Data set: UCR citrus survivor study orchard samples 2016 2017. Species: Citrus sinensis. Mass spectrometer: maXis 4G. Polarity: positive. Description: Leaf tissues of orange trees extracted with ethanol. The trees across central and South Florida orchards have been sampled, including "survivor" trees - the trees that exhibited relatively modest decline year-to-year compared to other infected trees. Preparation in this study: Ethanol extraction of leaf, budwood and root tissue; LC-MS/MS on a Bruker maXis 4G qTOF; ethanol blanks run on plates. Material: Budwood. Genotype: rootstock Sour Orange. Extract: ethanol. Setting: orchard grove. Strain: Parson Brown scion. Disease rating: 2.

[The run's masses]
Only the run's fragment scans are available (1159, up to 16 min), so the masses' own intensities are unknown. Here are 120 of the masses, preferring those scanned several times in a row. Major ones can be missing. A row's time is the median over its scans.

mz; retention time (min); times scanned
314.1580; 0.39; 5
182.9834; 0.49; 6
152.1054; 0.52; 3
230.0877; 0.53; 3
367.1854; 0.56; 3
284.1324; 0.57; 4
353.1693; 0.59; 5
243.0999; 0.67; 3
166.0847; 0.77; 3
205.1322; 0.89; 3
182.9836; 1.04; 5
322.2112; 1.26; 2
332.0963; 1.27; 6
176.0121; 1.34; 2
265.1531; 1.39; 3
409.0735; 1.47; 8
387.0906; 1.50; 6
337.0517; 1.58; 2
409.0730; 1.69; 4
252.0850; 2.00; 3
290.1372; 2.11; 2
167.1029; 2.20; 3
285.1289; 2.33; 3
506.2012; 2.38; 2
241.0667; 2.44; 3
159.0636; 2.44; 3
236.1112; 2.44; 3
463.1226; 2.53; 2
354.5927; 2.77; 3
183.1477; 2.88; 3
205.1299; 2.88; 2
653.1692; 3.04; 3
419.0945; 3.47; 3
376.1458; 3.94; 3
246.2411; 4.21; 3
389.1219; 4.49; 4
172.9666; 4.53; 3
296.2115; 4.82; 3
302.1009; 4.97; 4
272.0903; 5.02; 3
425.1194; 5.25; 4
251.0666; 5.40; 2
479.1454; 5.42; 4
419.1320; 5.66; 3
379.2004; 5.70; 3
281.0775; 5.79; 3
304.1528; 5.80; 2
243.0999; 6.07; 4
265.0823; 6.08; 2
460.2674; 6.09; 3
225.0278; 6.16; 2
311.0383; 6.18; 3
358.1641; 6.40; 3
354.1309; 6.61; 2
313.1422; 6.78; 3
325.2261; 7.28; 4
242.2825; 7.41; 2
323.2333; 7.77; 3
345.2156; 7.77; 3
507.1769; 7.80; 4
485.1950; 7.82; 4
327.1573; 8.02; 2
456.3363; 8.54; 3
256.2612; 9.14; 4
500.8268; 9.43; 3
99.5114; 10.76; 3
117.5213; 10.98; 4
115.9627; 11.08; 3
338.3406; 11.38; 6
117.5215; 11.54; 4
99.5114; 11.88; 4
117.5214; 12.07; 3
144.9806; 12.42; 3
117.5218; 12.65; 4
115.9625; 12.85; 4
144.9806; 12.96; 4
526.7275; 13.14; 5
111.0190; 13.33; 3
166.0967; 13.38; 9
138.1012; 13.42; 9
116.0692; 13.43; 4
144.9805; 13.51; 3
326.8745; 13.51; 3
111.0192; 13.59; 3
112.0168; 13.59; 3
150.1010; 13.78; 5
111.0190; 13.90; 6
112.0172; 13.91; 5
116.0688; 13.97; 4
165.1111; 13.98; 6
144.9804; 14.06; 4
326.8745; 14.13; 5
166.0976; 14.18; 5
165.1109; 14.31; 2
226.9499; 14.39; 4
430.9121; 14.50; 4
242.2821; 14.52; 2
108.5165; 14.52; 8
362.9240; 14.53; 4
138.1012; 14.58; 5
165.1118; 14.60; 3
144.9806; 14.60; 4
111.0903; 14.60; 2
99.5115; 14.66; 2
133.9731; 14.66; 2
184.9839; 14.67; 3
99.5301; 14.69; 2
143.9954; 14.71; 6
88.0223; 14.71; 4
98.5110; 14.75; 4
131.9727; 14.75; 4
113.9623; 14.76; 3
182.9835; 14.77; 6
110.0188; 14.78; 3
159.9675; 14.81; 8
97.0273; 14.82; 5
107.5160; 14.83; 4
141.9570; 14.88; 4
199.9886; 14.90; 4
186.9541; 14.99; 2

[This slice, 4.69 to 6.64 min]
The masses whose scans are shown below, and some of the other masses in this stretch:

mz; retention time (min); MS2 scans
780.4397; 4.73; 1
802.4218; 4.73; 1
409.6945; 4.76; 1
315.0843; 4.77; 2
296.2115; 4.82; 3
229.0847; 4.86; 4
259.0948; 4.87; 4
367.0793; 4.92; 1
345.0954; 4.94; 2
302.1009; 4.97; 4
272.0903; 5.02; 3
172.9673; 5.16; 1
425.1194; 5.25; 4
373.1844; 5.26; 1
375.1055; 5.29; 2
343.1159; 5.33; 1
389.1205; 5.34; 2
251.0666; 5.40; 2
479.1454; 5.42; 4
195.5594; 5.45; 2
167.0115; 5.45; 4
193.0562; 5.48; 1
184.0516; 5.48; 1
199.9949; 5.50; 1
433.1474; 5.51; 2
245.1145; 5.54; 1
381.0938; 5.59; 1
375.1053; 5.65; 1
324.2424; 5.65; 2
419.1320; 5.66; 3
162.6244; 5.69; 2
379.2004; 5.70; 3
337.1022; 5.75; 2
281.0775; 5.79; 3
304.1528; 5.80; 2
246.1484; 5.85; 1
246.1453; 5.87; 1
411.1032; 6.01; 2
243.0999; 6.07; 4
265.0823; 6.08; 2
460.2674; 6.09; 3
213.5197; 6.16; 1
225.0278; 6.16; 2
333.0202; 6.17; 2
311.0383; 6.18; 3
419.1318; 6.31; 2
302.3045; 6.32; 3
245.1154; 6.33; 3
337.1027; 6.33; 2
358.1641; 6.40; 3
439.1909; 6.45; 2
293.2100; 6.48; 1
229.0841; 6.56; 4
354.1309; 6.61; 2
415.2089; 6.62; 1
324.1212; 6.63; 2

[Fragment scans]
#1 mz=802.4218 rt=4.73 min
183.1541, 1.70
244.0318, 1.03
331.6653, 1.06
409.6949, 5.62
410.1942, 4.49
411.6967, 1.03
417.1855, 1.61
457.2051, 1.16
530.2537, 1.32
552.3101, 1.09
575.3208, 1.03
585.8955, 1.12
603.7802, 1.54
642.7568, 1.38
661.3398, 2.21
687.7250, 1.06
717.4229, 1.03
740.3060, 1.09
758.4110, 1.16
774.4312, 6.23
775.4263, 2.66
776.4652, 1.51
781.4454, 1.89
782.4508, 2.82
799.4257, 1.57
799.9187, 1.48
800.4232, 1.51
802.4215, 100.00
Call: Ion formula C39H57N9NaO8+; adduct and structure open. Another ion of the same compound would help confirm this.

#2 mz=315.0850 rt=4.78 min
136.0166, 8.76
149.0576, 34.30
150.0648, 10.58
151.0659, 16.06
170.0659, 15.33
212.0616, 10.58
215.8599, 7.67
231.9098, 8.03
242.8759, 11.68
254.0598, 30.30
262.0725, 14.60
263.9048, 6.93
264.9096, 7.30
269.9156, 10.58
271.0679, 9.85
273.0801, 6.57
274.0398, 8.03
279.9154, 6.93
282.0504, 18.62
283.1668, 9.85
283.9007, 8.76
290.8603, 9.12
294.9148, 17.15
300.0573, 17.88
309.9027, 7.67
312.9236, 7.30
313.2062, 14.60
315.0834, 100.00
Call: Ion formula C17H15O6+; adduct and structure open. This scan alone may not settle the call. Some main peaks are unassigned, so the spectrum may be mixed.

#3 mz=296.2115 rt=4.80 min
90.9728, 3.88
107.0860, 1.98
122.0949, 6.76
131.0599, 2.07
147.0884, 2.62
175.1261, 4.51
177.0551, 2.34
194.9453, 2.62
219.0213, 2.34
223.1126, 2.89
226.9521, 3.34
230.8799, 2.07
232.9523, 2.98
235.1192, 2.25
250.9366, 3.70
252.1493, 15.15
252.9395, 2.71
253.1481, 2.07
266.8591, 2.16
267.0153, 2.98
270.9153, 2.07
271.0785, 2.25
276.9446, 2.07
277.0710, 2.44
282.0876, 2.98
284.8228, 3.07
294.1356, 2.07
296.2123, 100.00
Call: Tentative composition C19H26N3+. This scan alone may not settle the call.

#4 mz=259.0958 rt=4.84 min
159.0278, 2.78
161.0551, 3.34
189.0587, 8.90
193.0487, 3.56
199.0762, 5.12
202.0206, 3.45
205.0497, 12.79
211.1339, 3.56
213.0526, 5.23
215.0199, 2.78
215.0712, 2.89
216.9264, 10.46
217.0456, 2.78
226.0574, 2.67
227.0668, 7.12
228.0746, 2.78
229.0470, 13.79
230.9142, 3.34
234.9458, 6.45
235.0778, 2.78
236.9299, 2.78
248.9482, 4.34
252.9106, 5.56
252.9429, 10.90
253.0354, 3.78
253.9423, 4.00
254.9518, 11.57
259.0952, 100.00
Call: Tentative composition C15H15O4+.

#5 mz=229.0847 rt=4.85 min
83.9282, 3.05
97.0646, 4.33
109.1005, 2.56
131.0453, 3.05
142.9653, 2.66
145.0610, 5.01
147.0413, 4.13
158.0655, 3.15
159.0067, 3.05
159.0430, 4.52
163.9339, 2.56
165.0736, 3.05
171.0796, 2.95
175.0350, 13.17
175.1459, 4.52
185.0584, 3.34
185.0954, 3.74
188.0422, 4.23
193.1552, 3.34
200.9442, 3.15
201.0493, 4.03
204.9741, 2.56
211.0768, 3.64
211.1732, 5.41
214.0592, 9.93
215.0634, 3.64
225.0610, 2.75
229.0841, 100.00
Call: Tentative composition C14H13O3+.

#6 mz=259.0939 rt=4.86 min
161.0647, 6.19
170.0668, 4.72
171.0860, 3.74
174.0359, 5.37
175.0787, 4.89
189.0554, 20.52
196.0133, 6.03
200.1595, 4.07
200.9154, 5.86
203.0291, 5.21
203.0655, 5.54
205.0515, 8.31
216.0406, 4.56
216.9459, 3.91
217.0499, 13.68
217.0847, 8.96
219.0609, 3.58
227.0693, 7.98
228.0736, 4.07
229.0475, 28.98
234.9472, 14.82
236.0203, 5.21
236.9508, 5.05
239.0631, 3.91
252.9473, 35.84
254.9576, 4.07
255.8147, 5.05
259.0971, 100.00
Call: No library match. No formula scored well. Mass differences fit C2H2O to 217.0847. Small ions: 171.0860 C6H11N4O2+.

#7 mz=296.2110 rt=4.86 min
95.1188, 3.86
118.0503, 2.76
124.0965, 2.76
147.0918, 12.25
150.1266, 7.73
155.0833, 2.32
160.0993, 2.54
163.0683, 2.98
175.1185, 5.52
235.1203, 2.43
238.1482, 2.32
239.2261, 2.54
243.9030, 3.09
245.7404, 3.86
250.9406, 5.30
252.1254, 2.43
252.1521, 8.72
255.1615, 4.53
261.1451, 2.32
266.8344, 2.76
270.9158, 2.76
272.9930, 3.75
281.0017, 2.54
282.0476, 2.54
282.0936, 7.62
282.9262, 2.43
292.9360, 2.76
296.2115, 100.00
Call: Tentative composition C19H26N3+. This scan alone may not settle the call.

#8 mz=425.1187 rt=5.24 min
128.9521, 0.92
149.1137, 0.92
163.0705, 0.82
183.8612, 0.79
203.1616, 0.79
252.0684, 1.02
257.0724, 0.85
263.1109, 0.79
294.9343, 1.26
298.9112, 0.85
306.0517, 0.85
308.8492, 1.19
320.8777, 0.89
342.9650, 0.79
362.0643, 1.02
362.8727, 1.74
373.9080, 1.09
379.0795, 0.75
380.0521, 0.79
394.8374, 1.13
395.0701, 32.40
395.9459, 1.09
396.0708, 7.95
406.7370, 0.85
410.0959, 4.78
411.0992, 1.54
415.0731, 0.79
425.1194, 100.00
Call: Ion C21H22NaO8+, likely [M+Na]+ of C21H22O8; structure open. This scan alone may not settle the call.
Peaks: m/z 425.1194 C21H22NaO8+ (precursor); m/z 395.0701 C19H16NaO8+ (C2H6 lost)

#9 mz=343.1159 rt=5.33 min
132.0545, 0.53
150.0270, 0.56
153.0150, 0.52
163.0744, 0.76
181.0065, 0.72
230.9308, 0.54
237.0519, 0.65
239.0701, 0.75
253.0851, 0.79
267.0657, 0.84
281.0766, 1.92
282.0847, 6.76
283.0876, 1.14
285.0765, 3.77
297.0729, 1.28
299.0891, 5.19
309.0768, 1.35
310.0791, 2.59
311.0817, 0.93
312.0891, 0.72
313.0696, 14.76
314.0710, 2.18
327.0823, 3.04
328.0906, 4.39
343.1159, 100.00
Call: Ion C19H19O6+, likely [M+H]+ of C19H18O6; structure open. This scan alone may not settle the call.
Peaks: m/z 343.1159 C19H19O6+ (precursor); m/z 313.0696 C17H13O6+ (C2H6 lost); m/z 309.0768 C18H13O5+; m/z 299.0891 C17H15O5+ (C2H4O lost); m/z 297.0729 C17H13O5+ (C2H6O lost); m/z 285.0765 C16H13O5+ (C3H6O lost); m/z 267.0657 C16H11O4+ (C3H8O2 lost); m/z 253.0851 C16H13O3+ (C3H6O3 lost); m/z 239.0701 C15H11O3+; m/z 163.0744 C10H11O2+

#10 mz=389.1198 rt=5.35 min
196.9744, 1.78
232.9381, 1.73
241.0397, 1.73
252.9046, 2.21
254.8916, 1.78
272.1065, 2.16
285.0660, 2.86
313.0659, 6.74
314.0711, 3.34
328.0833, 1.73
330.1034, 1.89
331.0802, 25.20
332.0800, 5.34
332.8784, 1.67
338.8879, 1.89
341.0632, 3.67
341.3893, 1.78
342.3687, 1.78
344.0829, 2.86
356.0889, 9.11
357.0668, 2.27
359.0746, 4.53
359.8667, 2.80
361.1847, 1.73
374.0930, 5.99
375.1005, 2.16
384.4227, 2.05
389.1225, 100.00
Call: Tentatively Artemetin, COc1ccc(-c2oc3cc(OC)c(OC)c(O)c3c(=O)c2OC)cc1OC or a related isomer (C20H20O8, [M+H]+). Likely class: Flavonoids. This scan alone may not settle the call.
Peaks: m/z 389.1225 C20H21O8+ (precursor); m/z 359.0746 C18H15O8+ (C2H6 lost); m/z 341.0632 C18H13O7+; m/z 331.0802 C17H15O7+ (C3H6O lost)
Chance of each structure for C20H20O8 [M+H]+: Artemetin, COc1ccc(-c2oc3cc(OC)c(OC)c(O)c3c(=O)c2OC)cc1OC: 23%; COc1ccc(-c2oc3c(OC)c(OC)cc(OC)c3c(=O)c2O)cc1OC: 3%; not listed: 74%

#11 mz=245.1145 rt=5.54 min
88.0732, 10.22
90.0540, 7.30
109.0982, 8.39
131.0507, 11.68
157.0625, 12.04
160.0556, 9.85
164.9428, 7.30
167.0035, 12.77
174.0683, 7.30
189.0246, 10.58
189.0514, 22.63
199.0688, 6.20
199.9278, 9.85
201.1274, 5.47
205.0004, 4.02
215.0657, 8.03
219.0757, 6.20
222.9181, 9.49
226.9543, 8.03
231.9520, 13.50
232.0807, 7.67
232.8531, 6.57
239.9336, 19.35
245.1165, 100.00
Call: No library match. No formula scored well. Mass differences fit C4H8 to 189.0514.

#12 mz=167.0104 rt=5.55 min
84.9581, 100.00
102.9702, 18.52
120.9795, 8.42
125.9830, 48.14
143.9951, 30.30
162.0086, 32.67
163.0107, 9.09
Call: Likely inorganic or metal-containing ion.

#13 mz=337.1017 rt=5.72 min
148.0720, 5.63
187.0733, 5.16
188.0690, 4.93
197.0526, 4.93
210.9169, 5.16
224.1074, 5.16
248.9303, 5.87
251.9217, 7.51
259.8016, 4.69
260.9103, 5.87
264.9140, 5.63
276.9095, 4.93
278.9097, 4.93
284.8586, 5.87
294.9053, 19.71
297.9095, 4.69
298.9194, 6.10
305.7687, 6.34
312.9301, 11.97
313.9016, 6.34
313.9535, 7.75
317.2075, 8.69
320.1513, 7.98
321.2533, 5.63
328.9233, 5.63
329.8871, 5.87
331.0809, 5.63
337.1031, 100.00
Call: Tentative composition C18H18NaO5+. Another ion of the same compound would help confirm this.

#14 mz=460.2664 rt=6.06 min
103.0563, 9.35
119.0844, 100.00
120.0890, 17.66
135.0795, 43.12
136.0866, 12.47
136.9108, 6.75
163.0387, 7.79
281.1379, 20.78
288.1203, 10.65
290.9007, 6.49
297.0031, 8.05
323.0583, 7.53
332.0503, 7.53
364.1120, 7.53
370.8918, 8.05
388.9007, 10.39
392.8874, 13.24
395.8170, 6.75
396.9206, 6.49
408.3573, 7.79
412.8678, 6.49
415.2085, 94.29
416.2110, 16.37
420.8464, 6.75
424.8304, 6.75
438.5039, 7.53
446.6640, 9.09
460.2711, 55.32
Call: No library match. No formula scored well. Mass differences fit C2H7N to 415.2085.

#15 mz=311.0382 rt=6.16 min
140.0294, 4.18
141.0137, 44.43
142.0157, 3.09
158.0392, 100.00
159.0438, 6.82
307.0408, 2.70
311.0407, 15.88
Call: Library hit: Diflubenzuron; C14H9ClF2N2O2; [M+H]+; c1cc(Cl)ccc1NC(=O)NC(=O)c1c(F)cccc1F.
Peaks: m/z 311.0407 C14H10ClF2N2O2+ (precursor); m/z 158.0392 C10H5FN+; m/z 140.0294 C7H4F2N+

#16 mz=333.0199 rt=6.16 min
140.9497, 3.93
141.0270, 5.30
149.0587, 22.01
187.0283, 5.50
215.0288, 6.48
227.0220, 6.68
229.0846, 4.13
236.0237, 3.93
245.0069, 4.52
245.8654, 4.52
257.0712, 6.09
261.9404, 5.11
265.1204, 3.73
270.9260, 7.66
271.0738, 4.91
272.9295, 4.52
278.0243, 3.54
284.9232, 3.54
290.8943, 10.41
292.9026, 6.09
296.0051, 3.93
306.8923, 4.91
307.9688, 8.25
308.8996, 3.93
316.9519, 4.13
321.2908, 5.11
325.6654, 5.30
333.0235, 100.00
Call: Elutes with scan 15, and the two masses fit one molecule, C14H9ClF2N2O2, as [M+H]+ there and [M+Na]+ here. So this ion is probably C14H9ClF2N2NaO2+.

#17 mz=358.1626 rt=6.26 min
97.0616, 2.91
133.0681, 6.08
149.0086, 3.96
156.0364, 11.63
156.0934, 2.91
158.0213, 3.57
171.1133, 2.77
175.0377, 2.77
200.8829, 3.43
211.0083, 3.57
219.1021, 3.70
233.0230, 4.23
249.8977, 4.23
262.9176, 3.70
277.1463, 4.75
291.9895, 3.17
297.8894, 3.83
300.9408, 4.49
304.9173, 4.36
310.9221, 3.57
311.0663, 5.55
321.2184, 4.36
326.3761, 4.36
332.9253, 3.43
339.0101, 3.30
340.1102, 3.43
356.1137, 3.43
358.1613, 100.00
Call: Tentative composition C20H24NO5+. This scan alone may not settle the call.

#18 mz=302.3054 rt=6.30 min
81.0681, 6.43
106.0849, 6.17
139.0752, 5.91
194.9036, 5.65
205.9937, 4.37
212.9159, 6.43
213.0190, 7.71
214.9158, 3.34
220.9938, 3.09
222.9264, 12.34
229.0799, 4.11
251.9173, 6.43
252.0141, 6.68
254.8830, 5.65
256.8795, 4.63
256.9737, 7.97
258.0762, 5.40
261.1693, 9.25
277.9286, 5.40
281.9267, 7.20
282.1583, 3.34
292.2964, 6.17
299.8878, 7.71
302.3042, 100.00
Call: Tentative composition C18H40NO2+.

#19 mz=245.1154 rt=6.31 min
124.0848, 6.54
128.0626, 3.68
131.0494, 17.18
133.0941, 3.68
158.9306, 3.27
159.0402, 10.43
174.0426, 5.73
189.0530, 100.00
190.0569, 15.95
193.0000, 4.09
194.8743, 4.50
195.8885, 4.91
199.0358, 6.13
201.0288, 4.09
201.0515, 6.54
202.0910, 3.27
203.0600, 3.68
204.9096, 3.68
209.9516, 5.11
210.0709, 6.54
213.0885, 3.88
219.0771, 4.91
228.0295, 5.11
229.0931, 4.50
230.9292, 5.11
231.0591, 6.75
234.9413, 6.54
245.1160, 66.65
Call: Ion C15H17O3+, likely [M+H]+ of C15H16O3; structure open. This scan alone may not settle the call.
Peaks: m/z 245.1160 C15H17O3+ (precursor); m/z 189.0530 C11H9O3+ (C4H8 lost); m/z 131.0494 C9H7O+
Chance of each structure for C15H16O3 [M+H]+: Osthole, COc1ccc2ccc(=O)oc2c1CC=C(C)C: 31%; not listed: 69%

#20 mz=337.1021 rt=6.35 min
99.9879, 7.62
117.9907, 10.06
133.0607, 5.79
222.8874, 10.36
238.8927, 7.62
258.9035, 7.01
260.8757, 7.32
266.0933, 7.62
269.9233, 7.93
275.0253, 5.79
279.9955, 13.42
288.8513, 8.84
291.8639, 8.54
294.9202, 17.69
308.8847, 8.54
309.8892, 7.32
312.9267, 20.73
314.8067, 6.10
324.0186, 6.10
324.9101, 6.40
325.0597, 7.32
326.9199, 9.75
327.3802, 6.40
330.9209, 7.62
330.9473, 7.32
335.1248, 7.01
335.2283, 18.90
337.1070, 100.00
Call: Tentative composition C18H18NaO5+. Another ion of the same compound would help confirm this.

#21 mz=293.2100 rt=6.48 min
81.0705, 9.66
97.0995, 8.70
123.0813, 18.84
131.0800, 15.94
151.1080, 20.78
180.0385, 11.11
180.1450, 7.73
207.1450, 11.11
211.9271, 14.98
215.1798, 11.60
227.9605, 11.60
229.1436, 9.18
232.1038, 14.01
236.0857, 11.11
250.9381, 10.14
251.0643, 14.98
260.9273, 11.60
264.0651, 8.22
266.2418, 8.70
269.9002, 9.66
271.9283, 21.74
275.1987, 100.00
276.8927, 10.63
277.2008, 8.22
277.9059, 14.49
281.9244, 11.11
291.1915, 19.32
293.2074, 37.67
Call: Tentative composition C18H29O3+. Some main peaks are unassigned, so the spectrum may be mixed.

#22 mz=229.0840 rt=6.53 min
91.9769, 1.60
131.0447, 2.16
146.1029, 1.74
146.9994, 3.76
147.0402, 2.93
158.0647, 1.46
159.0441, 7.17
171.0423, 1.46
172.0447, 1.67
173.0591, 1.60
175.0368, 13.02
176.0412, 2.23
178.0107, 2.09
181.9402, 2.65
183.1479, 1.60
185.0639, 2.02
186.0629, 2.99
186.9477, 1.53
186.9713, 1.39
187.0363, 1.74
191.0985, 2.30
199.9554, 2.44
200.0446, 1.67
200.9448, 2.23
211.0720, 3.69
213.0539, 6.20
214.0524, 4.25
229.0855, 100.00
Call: Tentative composition C14H13O3+. This scan alone may not settle the call.

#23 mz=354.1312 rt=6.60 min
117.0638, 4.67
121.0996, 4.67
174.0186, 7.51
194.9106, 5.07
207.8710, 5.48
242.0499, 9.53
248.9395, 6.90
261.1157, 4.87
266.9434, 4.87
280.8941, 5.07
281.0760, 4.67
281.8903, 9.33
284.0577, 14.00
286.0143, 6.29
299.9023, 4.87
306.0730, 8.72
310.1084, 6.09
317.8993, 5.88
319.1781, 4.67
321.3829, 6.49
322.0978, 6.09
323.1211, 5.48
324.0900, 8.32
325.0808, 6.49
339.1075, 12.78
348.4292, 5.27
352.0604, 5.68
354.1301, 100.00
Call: Ion formula C20H20NO5+; adduct and structure open. This scan alone may not settle the call.

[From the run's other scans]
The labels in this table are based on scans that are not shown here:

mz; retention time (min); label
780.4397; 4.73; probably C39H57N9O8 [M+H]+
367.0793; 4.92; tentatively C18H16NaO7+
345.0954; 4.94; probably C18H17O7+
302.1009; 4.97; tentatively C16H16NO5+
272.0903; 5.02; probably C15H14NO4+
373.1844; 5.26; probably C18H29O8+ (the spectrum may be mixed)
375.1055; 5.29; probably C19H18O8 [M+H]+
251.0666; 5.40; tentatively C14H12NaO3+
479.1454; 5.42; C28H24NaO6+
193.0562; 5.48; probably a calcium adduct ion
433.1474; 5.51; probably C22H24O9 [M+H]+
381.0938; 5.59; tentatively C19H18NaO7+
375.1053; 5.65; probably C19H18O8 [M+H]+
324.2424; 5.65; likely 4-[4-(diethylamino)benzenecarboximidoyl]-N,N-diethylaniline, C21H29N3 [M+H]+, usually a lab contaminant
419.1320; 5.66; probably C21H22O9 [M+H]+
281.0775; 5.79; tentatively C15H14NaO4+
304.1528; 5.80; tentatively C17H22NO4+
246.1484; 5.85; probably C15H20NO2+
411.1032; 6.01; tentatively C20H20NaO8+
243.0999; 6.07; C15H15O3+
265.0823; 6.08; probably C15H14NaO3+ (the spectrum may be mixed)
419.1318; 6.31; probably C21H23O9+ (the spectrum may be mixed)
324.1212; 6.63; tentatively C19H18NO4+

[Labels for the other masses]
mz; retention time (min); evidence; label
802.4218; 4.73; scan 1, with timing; probably [M+Na]+ of the molecule that gives 780.4397 (C39H57N9O8)
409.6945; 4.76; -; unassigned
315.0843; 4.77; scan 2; probably C17H15O6+ (the spectrum may be mixed)
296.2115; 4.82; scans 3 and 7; tentatively C19H26N3+
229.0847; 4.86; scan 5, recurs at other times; tentatively C14H13O3+ (perhaps background, or a peak's tail)
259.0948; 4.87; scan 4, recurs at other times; tentatively C15H15O4+ (perhaps background, or a peak's tail)
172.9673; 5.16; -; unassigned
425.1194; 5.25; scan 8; probably C21H22O8 [M+Na]+
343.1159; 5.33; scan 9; probably C19H18O6 [M+H]+
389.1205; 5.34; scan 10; tentatively Artemetin or an isomer, C20H20O8 [M+H]+
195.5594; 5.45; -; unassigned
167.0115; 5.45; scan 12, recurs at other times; probably an inorganic or metal-containing ion (perhaps background, or a peak's tail)
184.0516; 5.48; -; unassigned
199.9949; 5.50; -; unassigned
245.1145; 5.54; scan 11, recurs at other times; unassigned (perhaps background, or a peak's tail)
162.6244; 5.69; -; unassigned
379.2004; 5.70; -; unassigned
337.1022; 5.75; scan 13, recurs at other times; tentatively C18H18NaO5+ (perhaps background, or a peak's tail)
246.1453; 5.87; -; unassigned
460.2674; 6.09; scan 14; unassigned
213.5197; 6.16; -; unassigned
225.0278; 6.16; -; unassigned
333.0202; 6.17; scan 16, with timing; probably [M+Na]+ of the molecule that gives 311.0383 (putatively Diflubenzuron)
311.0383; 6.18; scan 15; putatively Diflubenzuron, C14H9ClF2N2O2 [M+H]+
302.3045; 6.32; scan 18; tentatively C18H40NO2+
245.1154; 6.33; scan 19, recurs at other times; probably C15H16O3 [M+H]+ (perhaps background, or a peak's tail)
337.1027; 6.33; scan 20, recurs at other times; tentatively C18H18NaO5+ (perhaps background, or a peak's tail)
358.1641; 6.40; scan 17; tentatively C20H24NO5+
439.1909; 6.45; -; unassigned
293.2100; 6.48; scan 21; tentatively C18H29O3+ (the spectrum may be mixed)
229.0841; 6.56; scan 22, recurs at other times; tentatively C14H13O3+ (perhaps background, or a peak's tail)
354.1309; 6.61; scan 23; probably C20H20NO5+
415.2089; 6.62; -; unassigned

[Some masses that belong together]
- At 4.73 min, 2 masses probably come from one molecule, C39H57N9O8: 780.4397 [M+H]+ and 802.4218 [M+Na]+.
- At 6.18 min, 2 masses probably come from one molecule, putatively Diflubenzuron (C14H9ClF2N2O2): 311.0383 [M+H]+ and 333.0202 [M+Na]+.